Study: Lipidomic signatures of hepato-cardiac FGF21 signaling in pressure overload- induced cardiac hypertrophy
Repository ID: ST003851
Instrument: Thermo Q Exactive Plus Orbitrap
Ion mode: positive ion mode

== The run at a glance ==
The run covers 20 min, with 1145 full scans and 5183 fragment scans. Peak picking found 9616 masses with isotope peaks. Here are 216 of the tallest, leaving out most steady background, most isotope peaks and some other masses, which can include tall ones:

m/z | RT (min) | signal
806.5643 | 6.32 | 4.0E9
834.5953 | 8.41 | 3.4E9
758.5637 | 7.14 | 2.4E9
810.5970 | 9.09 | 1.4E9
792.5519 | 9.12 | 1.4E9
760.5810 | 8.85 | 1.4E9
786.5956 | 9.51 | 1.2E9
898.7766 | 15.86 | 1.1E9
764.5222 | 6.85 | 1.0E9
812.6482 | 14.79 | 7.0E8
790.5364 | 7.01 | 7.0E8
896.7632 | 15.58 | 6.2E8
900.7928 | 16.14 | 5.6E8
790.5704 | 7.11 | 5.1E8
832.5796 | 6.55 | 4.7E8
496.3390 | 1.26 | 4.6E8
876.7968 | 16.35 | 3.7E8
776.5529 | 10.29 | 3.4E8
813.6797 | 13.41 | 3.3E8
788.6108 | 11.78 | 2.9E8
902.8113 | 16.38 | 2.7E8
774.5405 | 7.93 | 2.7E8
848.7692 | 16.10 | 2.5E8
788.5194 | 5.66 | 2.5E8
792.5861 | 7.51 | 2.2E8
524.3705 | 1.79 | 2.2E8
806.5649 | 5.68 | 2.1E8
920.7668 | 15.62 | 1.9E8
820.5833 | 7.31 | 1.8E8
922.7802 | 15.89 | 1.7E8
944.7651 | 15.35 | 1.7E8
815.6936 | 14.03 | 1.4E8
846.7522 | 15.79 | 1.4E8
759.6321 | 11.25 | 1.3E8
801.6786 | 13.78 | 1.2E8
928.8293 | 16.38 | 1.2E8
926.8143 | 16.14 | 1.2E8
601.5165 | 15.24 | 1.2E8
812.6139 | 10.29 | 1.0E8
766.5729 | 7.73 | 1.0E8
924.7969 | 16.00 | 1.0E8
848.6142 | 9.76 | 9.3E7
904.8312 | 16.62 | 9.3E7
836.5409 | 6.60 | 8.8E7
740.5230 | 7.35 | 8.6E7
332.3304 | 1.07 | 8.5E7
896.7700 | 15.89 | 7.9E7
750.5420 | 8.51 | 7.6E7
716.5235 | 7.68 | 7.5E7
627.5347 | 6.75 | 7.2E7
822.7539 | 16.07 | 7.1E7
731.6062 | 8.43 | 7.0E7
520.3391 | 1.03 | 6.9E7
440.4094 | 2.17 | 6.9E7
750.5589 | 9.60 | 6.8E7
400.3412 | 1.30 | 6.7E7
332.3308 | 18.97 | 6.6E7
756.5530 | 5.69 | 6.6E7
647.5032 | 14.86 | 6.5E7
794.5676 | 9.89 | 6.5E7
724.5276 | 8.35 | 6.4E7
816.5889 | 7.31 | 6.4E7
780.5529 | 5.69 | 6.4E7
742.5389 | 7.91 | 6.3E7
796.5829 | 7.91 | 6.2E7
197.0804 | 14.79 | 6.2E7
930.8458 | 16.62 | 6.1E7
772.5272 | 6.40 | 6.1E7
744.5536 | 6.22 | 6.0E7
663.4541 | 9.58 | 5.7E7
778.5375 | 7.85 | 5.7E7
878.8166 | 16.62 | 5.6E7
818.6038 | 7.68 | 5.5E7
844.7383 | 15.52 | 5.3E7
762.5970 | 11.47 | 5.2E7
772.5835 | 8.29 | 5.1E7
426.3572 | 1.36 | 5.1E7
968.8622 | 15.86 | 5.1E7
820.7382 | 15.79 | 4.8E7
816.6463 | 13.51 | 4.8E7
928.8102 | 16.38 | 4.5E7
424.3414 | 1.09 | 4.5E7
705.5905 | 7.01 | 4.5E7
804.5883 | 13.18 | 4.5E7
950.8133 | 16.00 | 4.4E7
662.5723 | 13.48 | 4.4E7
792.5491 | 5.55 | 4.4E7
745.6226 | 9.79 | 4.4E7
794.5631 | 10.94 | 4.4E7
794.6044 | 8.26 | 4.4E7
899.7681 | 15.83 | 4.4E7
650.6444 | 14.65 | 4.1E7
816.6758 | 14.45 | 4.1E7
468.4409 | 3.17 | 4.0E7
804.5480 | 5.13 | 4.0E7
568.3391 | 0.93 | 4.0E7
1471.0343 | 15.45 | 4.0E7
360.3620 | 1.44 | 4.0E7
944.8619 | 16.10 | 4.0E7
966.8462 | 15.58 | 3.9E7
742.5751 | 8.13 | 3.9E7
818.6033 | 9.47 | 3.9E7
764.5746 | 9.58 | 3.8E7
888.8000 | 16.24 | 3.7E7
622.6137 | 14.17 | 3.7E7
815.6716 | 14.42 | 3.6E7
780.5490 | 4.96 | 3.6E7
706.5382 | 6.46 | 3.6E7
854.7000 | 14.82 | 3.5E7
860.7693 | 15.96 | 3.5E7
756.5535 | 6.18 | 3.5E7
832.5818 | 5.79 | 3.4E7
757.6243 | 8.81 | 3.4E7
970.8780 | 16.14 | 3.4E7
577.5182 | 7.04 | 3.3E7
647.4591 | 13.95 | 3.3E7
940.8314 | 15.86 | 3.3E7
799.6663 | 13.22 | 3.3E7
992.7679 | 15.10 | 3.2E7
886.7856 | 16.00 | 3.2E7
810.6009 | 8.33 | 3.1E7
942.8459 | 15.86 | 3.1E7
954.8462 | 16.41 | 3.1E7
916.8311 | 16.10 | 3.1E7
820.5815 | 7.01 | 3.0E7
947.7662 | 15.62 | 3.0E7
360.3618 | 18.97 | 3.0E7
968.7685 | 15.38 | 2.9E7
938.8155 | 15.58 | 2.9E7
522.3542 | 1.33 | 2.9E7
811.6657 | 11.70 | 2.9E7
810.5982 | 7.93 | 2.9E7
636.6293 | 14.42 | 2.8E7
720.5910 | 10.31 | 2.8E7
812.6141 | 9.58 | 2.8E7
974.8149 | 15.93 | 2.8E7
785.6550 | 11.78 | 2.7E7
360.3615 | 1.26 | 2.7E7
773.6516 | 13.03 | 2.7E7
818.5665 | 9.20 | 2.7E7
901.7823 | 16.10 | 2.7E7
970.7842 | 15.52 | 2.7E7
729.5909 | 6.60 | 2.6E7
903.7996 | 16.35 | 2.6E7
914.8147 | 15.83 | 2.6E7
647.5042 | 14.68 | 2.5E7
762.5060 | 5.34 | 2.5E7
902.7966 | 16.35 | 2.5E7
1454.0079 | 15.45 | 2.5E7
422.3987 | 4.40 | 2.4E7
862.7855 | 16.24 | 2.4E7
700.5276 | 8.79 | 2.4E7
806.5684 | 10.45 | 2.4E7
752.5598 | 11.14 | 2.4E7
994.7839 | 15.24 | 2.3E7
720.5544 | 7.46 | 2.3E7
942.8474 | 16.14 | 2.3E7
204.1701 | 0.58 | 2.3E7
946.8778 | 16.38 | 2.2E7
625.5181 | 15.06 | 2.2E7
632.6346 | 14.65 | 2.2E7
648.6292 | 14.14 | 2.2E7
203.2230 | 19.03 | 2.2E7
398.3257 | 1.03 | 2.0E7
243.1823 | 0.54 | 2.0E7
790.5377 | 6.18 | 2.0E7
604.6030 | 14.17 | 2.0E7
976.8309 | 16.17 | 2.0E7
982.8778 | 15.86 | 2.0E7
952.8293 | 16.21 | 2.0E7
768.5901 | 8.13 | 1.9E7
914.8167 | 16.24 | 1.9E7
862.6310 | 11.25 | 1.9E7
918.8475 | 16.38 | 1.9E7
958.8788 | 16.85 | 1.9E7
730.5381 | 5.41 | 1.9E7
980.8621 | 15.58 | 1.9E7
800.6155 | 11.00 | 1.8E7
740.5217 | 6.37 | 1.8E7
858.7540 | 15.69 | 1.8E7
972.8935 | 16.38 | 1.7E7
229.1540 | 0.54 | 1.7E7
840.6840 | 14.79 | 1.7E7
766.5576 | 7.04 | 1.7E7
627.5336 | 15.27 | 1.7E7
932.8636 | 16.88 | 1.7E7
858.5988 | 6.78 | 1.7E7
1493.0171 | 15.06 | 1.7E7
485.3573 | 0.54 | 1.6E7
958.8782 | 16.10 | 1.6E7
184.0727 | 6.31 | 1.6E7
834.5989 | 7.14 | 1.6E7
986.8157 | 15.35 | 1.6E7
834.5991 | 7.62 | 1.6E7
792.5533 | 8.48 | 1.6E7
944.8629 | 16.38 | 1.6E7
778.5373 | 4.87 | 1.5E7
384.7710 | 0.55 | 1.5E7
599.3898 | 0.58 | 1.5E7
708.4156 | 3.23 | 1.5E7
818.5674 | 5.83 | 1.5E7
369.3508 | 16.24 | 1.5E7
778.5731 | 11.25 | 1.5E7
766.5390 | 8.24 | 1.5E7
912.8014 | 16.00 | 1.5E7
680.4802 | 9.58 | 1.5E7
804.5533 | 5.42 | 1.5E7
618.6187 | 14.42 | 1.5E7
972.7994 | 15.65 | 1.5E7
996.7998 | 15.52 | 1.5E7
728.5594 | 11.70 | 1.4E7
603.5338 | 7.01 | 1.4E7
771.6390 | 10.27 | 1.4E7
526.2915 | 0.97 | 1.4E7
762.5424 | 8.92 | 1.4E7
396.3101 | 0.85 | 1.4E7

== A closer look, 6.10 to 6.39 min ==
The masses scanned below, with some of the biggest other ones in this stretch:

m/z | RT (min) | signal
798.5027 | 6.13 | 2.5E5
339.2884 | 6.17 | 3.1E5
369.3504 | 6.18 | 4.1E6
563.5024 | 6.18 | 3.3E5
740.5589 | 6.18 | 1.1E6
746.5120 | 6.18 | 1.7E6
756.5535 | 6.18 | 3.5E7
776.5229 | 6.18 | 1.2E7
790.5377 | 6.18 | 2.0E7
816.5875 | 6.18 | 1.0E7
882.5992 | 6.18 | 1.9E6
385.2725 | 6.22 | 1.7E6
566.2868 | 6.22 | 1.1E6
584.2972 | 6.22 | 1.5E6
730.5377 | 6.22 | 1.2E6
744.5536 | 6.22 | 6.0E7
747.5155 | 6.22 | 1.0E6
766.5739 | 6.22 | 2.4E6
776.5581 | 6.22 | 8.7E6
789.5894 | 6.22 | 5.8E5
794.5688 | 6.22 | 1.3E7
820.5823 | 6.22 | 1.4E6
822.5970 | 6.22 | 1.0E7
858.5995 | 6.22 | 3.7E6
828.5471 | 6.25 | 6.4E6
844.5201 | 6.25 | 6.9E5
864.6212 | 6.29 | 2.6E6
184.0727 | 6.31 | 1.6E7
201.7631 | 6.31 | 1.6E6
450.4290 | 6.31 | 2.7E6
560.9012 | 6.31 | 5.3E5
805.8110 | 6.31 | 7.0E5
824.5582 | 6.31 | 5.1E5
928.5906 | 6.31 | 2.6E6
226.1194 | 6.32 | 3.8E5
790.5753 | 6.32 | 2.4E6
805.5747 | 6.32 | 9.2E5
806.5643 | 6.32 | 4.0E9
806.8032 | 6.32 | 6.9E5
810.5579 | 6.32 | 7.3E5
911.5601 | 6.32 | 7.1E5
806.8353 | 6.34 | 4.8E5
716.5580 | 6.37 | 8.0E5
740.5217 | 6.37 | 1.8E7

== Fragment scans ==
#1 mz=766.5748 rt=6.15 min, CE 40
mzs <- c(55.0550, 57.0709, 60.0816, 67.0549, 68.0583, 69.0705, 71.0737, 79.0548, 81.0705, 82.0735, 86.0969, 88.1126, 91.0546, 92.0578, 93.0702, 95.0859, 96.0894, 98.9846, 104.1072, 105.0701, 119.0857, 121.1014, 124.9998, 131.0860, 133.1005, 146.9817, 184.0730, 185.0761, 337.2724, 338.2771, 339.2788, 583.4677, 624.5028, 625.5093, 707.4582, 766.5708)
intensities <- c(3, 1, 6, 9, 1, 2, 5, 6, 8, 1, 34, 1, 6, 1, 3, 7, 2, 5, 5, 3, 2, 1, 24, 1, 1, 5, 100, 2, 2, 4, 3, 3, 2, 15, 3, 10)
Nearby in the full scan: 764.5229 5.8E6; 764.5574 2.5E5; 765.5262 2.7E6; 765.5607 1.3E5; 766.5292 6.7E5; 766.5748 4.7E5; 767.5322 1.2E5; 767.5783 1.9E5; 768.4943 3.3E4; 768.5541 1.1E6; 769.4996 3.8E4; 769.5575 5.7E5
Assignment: Ion formula C44H81NO7P+; adduct and structure open. Class: Glycerophospholipids.
Fragment ions: 60.0816 = C3H10N+ | 67.0549 = C5H7+ | 79.0548 = C6H7+ | 81.0705 = C6H9+ | 86.0969 = C5H12N+ | 91.0546 = C7H7+ | 95.0859 = C7H11+ | 98.9846 = H4O4P+ | 104.1072 = C5H14NO+ | 124.9998 = C2H6O4P+ | 766.5708 = precursor

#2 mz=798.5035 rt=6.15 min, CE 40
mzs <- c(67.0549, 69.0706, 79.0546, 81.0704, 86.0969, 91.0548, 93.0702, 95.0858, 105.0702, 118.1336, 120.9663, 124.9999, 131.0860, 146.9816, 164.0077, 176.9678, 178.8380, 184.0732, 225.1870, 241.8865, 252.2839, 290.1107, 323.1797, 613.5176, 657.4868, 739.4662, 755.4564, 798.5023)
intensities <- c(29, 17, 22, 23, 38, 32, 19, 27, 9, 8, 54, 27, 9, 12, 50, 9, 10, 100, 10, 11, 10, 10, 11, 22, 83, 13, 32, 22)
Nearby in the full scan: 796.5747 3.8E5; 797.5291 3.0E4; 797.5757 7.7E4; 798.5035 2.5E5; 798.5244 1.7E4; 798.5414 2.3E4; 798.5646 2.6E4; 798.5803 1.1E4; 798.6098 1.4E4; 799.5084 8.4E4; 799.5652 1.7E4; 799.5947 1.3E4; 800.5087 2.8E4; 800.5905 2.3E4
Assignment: Ion formula C44H74NNaO8P+; adduct and structure open. Class: Glycerophospholipids. Another ion of the same compound would help confirm this.
Fragment ions: 67.0549 = C5H7+ | 69.0706 = C5H9+ | 79.0546 = C6H7+ | 81.0704 = C6H9+ | 86.0969 = C5H12N+ | 91.0548 = C7H7+ | 93.0702 = C7H9+ | 95.0858 = C7H11+ | 105.0702 = C8H9+ | 131.0860 = C10H11+ | 146.9816 = C2H5NaO4P+ | 164.0077 = C6H5NaO4+• | 225.1870 = C14H25O2+ | 657.4868 = C42H66NaO4+ (C2H8NO4P lost) | 739.4662 = C42H69NaO7P+ (C2H5NO lost) | 755.4564 = C41H67NNaO8P+• | 798.5023 = precursor

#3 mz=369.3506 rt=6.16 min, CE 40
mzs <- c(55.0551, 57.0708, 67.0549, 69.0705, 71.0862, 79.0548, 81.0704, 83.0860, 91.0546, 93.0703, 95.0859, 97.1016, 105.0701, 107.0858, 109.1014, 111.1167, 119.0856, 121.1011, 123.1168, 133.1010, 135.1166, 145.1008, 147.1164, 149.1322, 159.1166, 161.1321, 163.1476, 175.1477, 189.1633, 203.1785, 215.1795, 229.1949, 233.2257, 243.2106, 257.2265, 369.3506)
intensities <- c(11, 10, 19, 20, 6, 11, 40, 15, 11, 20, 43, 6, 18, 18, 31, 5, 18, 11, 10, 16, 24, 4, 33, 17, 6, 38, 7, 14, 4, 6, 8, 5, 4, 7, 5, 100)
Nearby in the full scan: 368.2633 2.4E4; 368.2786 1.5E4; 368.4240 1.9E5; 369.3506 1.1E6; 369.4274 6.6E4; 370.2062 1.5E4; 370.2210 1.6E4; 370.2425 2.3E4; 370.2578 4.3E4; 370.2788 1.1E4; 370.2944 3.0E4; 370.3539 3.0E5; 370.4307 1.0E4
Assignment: Ion formula C27H45+; adduct and structure open. Class: Steroids and steroid derivatives.
Fragment ions: 55.0551 = C4H7+ | 57.0708 = C4H9+ | 67.0549 = C5H7+ | 69.0705 = C5H9+ | 71.0862 = C5H11+ | 79.0548 = C6H7+ | 81.0704 = C6H9+ | 83.0860 = C6H11+ | 91.0546 = C7H7+ | 93.0703 = C7H9+ | 95.0859 = C7H11+ | 97.1016 = C7H13+ | 105.0701 = C8H9+ | 107.0858 = C8H11+ | 109.1014 = C8H13+ | 111.1167 = C8H15+ | 119.0856 = C9H11+ | 121.1011 = C9H13+ | 123.1168 = C9H15+ | 133.1010 = C10H13+ | 135.1166 = C10H15+ | 145.1008 = C11H13+ | 147.1164 = C11H15+ | 149.1322 = C11H17+ | 159.1166 = C12H15+ | 161.1321 = C12H17+ | 163.1476 = C12H19+ | 175.1477 = C13H19+ (C14H26 lost) | 189.1633 = C14H21+ (C13H24 lost) | 215.1795 = C16H23+ (C11H22 lost) | 229.1949 = C17H25+ (C10H20 lost) | 233.2257 = C17H29+ (C10H16 lost) | 243.2106 = C18H27+ (C9H18 lost) | 257.2265 = C19H29+ (C8H16 lost) | 369.3506 = precursor

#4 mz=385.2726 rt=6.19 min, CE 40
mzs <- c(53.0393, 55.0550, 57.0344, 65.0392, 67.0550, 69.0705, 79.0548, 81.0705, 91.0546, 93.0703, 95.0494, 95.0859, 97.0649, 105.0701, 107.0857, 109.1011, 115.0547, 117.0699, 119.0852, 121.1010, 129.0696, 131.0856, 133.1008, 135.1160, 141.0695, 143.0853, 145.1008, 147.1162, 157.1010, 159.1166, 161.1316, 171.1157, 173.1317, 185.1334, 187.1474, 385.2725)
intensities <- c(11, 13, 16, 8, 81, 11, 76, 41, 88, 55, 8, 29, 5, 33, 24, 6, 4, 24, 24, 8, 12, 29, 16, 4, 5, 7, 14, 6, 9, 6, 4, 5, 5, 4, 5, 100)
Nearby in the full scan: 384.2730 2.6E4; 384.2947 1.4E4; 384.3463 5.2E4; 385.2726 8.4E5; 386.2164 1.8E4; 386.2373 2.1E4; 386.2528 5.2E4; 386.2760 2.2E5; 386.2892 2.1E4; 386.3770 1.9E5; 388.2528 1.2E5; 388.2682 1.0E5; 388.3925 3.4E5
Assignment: Ion formula C25H37O3+; adduct and structure open.
Fragment ions: 53.0393 = C4H5+ | 55.0550 = C4H7+ | 57.0344 = C3H5O+ | 65.0392 = C5H5+ | 67.0550 = C5H7+ | 69.0705 = C5H9+ | 79.0548 = C6H7+ | 81.0705 = C6H9+ | 91.0546 = C7H7+ | 93.0703 = C7H9+ | 95.0494 = C6H7O+ | 95.0859 = C7H11+ | 97.0649 = C6H9O+ | 105.0701 = C8H9+ | 107.0857 = C8H11+ | 109.1011 = C8H13+ | 115.0547 = C9H7+ | 117.0699 = C9H9+ | 119.0852 = C9H11+ | 121.1010 = C9H13+ | 129.0696 = C10H9+ | 131.0856 = C10H11+ | 133.1008 = C10H13+ | 141.0695 = C11H9+ | 143.0853 = C11H11+ | 145.1008 = C11H13+ | 157.1010 = C12H13+ | 159.1166 = C12H15+ | 185.1334 = C14H17+ | 385.2725 = precursor

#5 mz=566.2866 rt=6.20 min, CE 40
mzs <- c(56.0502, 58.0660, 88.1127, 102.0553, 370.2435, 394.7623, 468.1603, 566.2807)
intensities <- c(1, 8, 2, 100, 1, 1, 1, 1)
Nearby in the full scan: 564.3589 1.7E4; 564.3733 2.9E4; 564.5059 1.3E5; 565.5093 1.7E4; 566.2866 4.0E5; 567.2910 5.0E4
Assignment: By mass alone: 102.0553 C4H8NO2+, 58.0660 C3H8N+. Formula candidates: C29H45NO8P+ 0.26. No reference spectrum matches.

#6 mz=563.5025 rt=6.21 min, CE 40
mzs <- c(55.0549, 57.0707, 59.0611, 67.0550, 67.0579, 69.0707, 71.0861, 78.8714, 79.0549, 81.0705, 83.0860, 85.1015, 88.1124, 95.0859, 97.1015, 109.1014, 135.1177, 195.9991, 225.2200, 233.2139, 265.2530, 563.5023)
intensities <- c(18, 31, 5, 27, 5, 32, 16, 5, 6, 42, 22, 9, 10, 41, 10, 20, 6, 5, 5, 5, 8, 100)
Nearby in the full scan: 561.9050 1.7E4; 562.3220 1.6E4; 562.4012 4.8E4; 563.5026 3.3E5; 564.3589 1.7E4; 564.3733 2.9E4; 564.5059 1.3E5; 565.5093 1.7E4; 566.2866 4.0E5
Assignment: Likely formula C36H68O5 ([M+H-H2O]+, ion C36H67O4+). Class: Glycerolipids.
Fragment ions: 55.0549 = C4H7+ | 57.0707 = C4H9+ | 67.0550 = C5H7+ | 69.0707 = C5H9+ | 71.0861 = C5H11+ | 79.0549 = C6H7+ | 81.0705 = C6H9+ | 83.0860 = C6H11+ | 85.1015 = C6H13+ | 95.0859 = C7H11+ | 97.1015 = C7H13+ | 109.1014 = C8H13+ | 135.1177 = C10H15+ | 265.2530 = C18H33O+ | 563.5023 = precursor

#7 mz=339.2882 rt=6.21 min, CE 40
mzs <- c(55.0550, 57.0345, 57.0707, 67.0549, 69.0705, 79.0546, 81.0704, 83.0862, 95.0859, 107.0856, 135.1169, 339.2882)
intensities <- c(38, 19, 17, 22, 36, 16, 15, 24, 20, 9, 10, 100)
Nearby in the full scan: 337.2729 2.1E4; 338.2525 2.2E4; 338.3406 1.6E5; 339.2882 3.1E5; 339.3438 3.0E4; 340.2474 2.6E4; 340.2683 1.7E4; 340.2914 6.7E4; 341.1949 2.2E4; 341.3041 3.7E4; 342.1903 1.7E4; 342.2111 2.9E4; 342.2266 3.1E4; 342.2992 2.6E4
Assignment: Ion formula C21H39O3+; adduct and structure open. Class: Glycerolipids.
Fragment ions: 55.0550 = C4H7+ | 57.0345 = C3H5O+ | 57.0707 = C4H9+ | 67.0549 = C5H7+ | 69.0705 = C5H9+ | 79.0546 = C6H7+ | 81.0704 = C6H9+ | 83.0862 = C6H11+ | 95.0859 = C7H11+ | 107.0856 = C8H11+ | 135.1169 = C10H15+ | 339.2882 = precursor

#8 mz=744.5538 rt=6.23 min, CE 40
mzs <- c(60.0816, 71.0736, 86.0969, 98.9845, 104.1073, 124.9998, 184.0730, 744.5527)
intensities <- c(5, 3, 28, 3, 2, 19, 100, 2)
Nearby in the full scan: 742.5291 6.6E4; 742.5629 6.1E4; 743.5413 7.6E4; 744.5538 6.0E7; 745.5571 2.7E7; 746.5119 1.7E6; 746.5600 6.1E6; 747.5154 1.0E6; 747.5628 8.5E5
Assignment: Ion formula C41H79NO8P+; adduct and structure open. Class: Glycerophospholipids.
Fragment ions: 60.0816 = C3H10N+ | 86.0969 = C5H12N+ | 124.9998 = C2H6O4P+ | 744.5527 = precursor

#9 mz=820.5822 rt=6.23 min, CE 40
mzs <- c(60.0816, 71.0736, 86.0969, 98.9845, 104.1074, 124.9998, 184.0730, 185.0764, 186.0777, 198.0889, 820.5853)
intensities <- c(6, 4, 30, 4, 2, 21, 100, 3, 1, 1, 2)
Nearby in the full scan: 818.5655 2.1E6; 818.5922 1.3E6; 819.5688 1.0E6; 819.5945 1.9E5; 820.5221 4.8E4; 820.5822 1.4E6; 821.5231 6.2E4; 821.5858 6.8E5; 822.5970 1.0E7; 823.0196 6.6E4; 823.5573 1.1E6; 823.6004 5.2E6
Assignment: Ion formula C47H83NO8P+; adduct and structure open. Class: Glycerophospholipids.
Fragment ions: 60.0816 = C3H10N+ | 86.0969 = C5H12N+ | 124.9998 = C2H6O4P+ | 820.5853 = precursor

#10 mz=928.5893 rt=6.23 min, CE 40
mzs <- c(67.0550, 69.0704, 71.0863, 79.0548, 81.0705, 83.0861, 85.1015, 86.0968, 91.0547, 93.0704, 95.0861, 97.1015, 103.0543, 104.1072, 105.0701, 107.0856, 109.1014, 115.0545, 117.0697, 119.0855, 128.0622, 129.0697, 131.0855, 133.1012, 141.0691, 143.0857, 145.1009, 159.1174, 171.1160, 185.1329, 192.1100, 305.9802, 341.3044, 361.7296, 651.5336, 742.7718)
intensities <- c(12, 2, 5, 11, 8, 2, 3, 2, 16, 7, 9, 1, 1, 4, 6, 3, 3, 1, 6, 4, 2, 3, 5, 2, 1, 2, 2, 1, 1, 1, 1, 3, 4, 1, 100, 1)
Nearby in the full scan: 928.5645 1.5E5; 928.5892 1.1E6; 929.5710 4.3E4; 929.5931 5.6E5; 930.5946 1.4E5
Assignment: Fragments are those of a phosphatidylinositol. Mass fits PI 40:6, C49H83O13P, as [M+NH4]+.
Fragment ions: 67.0550 = C5H7+ | 71.0863 = C5H11+ | 79.0548 = C6H7+ | 81.0705 = C6H9+ | 91.0547 = C7H7+ | 93.0704 = C7H9+ | 95.0861 = C7H11+ | 105.0701 = C8H9+ | 117.0697 = C9H9+ | 131.0855 = C10H11+ | 341.3044 = C21H41O3+

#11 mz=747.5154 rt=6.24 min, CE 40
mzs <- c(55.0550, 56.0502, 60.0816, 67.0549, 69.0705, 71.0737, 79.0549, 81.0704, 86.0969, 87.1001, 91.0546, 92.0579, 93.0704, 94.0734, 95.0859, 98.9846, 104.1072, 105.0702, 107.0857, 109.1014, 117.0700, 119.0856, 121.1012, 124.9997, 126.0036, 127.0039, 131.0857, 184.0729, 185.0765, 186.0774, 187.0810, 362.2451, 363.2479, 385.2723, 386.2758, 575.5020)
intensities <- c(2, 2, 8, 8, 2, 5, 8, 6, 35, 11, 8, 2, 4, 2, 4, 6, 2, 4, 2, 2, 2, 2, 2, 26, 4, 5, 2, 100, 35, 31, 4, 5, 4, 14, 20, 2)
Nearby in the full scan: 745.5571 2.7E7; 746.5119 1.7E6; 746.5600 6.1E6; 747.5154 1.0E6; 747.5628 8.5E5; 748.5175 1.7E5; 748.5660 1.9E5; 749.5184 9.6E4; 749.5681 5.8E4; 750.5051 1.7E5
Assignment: Ion formula probably C43H73NO7P+. Class: Glycerophospholipids. What was isolated is the M+1 isotope of that ion.

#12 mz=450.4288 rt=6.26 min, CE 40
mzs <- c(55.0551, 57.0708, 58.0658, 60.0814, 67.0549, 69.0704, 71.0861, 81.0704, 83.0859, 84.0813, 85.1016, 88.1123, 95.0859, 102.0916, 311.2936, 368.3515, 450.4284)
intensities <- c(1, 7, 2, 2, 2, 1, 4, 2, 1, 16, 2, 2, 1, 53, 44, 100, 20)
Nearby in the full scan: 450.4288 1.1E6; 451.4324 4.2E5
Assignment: Ion formula C29H56NO2+; adduct and structure open.
Fragment ions: 57.0708 = C4H9+ | 71.0861 = C5H11+ | 84.0813 = C5H10N+ | 102.0916 = C5H12NO+ | 311.2936 = C20H39O2+ (C9H17N lost) | 368.3515 = C23H46NO2+ (C6H10 lost) | 450.4284 = precursor

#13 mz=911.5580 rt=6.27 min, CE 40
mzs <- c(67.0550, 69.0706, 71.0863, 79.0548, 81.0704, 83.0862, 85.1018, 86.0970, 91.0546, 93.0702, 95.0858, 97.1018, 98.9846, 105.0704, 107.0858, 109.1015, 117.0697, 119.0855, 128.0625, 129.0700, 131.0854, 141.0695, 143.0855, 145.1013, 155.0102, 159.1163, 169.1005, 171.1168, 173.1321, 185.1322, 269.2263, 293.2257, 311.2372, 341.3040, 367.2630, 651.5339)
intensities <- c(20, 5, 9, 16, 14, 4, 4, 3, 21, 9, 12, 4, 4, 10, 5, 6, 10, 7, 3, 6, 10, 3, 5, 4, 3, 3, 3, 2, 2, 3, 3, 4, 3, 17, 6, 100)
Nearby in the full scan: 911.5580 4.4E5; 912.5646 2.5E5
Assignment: [M+H]+ of PI 40:6, C49H83O13P.
Fragment ions: 67.0550 = C5H7+ | 69.0706 = C5H9+ | 71.0863 = C5H11+ | 79.0548 = C6H7+ | 81.0704 = C6H9+ | 83.0862 = C6H11+ | 85.1018 = C6H13+ | 91.0546 = C7H7+ | 93.0702 = C7H9+ | 95.0858 = C7H11+ | 105.0704 = C8H9+ | 107.0858 = C8H11+ | 109.1015 = C8H13+ | 117.0697 = C9H9+ | 119.0855 = C9H11+ | 129.0700 = C10H9+ | 131.0854 = C10H11+ | 143.0855 = C11H11+ | 145.1013 = C11H13+ | 341.3040 = C21H41O3+

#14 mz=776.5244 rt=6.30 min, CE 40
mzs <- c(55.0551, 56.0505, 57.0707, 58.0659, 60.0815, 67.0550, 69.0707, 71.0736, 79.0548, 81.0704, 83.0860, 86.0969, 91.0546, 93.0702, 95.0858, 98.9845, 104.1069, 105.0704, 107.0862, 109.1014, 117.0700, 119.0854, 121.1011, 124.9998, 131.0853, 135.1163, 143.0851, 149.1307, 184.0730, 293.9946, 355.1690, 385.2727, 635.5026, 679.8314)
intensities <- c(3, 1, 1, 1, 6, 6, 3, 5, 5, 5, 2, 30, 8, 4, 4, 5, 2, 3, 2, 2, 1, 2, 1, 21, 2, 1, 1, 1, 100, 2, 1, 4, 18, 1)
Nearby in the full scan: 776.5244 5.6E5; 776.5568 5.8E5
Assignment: Ion formula C44H75NO8P+; adduct and structure open. Class: Glycerophospholipids.
Fragment ions: 60.0815 = C3H10N+ | 67.0550 = C5H7+ | 79.0548 = C6H7+ | 81.0704 = C6H9+ | 86.0969 = C5H12N+ | 91.0546 = C7H7+ | 93.0702 = C7H9+ | 95.0858 = C7H11+ | 98.9845 = H4O4P+ | 124.9998 = C2H6O4P+

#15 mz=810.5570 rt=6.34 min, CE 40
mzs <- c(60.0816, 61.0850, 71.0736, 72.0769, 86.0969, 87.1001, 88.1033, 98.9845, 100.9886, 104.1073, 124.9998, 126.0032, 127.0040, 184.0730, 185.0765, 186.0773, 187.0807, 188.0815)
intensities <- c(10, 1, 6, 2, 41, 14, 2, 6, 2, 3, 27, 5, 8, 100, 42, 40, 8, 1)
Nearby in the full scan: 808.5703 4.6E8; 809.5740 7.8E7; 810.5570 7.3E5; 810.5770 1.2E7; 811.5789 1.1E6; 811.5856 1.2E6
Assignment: Ion formula probably C45H81NO9P+. The spectrum may be mixed.
Fragment ions: 60.0816 = C3H10N+ | 86.0969 = C5H12N+ | 98.9845 = H4O4P+ | 124.9998 = C2H6O4P+ | 186.0773 = C8H12NO4+

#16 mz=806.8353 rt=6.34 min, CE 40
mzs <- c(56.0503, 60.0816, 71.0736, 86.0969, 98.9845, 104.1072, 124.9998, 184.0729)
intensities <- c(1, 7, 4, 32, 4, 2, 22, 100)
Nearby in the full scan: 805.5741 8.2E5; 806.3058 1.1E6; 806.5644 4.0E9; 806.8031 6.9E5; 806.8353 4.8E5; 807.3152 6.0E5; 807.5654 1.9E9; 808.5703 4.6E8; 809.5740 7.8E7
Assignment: By mass alone: 86.0969 C5H12N+, 60.0816 C3H10N+. Formula: undetermined. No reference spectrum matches. The spectrum may be mixed.

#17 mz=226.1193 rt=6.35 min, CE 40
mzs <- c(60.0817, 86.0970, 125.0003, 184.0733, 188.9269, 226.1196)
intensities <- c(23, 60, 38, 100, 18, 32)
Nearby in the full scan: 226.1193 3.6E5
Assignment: By mass alone: 86.0970 C5H12N+, 60.0817 C3H10N+. Formula candidates: C8H21NO4P+ 0.15. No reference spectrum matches.

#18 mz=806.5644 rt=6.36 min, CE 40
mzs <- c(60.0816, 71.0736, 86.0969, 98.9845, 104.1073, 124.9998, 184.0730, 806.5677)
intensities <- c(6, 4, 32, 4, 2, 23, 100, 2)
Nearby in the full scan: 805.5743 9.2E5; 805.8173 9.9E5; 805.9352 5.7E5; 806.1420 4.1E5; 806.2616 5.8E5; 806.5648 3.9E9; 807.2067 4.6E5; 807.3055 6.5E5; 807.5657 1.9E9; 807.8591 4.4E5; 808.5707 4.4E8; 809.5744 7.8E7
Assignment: phosphatidylcholine; PC 38:6; C46H80NO8P; [M+H]+.
Fragment ions: 60.0816 = C3H10N+ | 86.0969 = C5H12N+ | 98.9845 = H4O4P+ | 124.9998 = C2H6O4P+ | 806.5677 = precursor

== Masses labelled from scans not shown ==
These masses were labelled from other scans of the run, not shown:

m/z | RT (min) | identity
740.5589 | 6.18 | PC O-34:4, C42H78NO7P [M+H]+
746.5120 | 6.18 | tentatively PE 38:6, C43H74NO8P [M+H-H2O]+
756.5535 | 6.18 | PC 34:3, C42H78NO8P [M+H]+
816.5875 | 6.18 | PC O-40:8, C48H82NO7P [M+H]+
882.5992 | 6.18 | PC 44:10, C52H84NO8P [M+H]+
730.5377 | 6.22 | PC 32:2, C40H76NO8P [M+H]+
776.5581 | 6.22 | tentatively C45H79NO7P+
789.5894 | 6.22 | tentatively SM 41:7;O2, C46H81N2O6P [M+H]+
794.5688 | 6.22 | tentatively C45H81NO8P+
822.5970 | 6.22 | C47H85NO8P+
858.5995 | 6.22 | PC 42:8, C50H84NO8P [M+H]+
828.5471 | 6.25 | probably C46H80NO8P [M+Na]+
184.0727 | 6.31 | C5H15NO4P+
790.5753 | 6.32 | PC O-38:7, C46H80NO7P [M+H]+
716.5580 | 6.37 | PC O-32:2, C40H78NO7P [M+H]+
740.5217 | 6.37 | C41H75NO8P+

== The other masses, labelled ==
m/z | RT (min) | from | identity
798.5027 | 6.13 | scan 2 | probably C44H74NNaO8P+
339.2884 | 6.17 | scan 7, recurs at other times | C21H39O3+ (perhaps background, or a peak's tail)
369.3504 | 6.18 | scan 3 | C27H45+
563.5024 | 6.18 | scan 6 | probably C36H68O5 [M+H-H2O]+
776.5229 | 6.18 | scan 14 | C44H75NO8P+
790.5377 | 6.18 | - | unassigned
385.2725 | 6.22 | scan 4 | C25H37O3+
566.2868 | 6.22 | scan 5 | unassigned
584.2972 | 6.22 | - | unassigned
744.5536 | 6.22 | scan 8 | C41H79NO8P+
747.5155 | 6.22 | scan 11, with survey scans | probably an isotope peak of 746.5120
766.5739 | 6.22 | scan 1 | C44H81NO7P+
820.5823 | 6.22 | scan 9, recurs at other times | C47H83NO8P+ (perhaps background, or a peak's tail)
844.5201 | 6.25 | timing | probably [M+K]+ of the molecule that gives 828.5471 (C46H80NO8P)
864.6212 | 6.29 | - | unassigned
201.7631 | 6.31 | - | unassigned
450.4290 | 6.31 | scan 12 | C29H56NO2+
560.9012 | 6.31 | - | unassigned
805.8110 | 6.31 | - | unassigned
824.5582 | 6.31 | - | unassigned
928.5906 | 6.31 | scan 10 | PI 40:6, C49H83O13P [M+NH4]+
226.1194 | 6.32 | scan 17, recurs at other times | unassigned (perhaps background, or a peak's tail)
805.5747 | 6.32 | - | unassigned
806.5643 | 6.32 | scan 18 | PC 38:6, C46H80NO8P [M+H]+
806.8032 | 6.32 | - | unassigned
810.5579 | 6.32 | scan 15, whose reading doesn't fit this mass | unassigned
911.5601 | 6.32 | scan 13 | PI 40:6, C49H83O13P [M+H]+
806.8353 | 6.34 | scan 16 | unassigned

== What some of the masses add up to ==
- At 6.25 min, 2 masses probably come from one molecule, C46H80NO8P: 828.5471 [M+Na]+ and 844.5201 [M+K]+.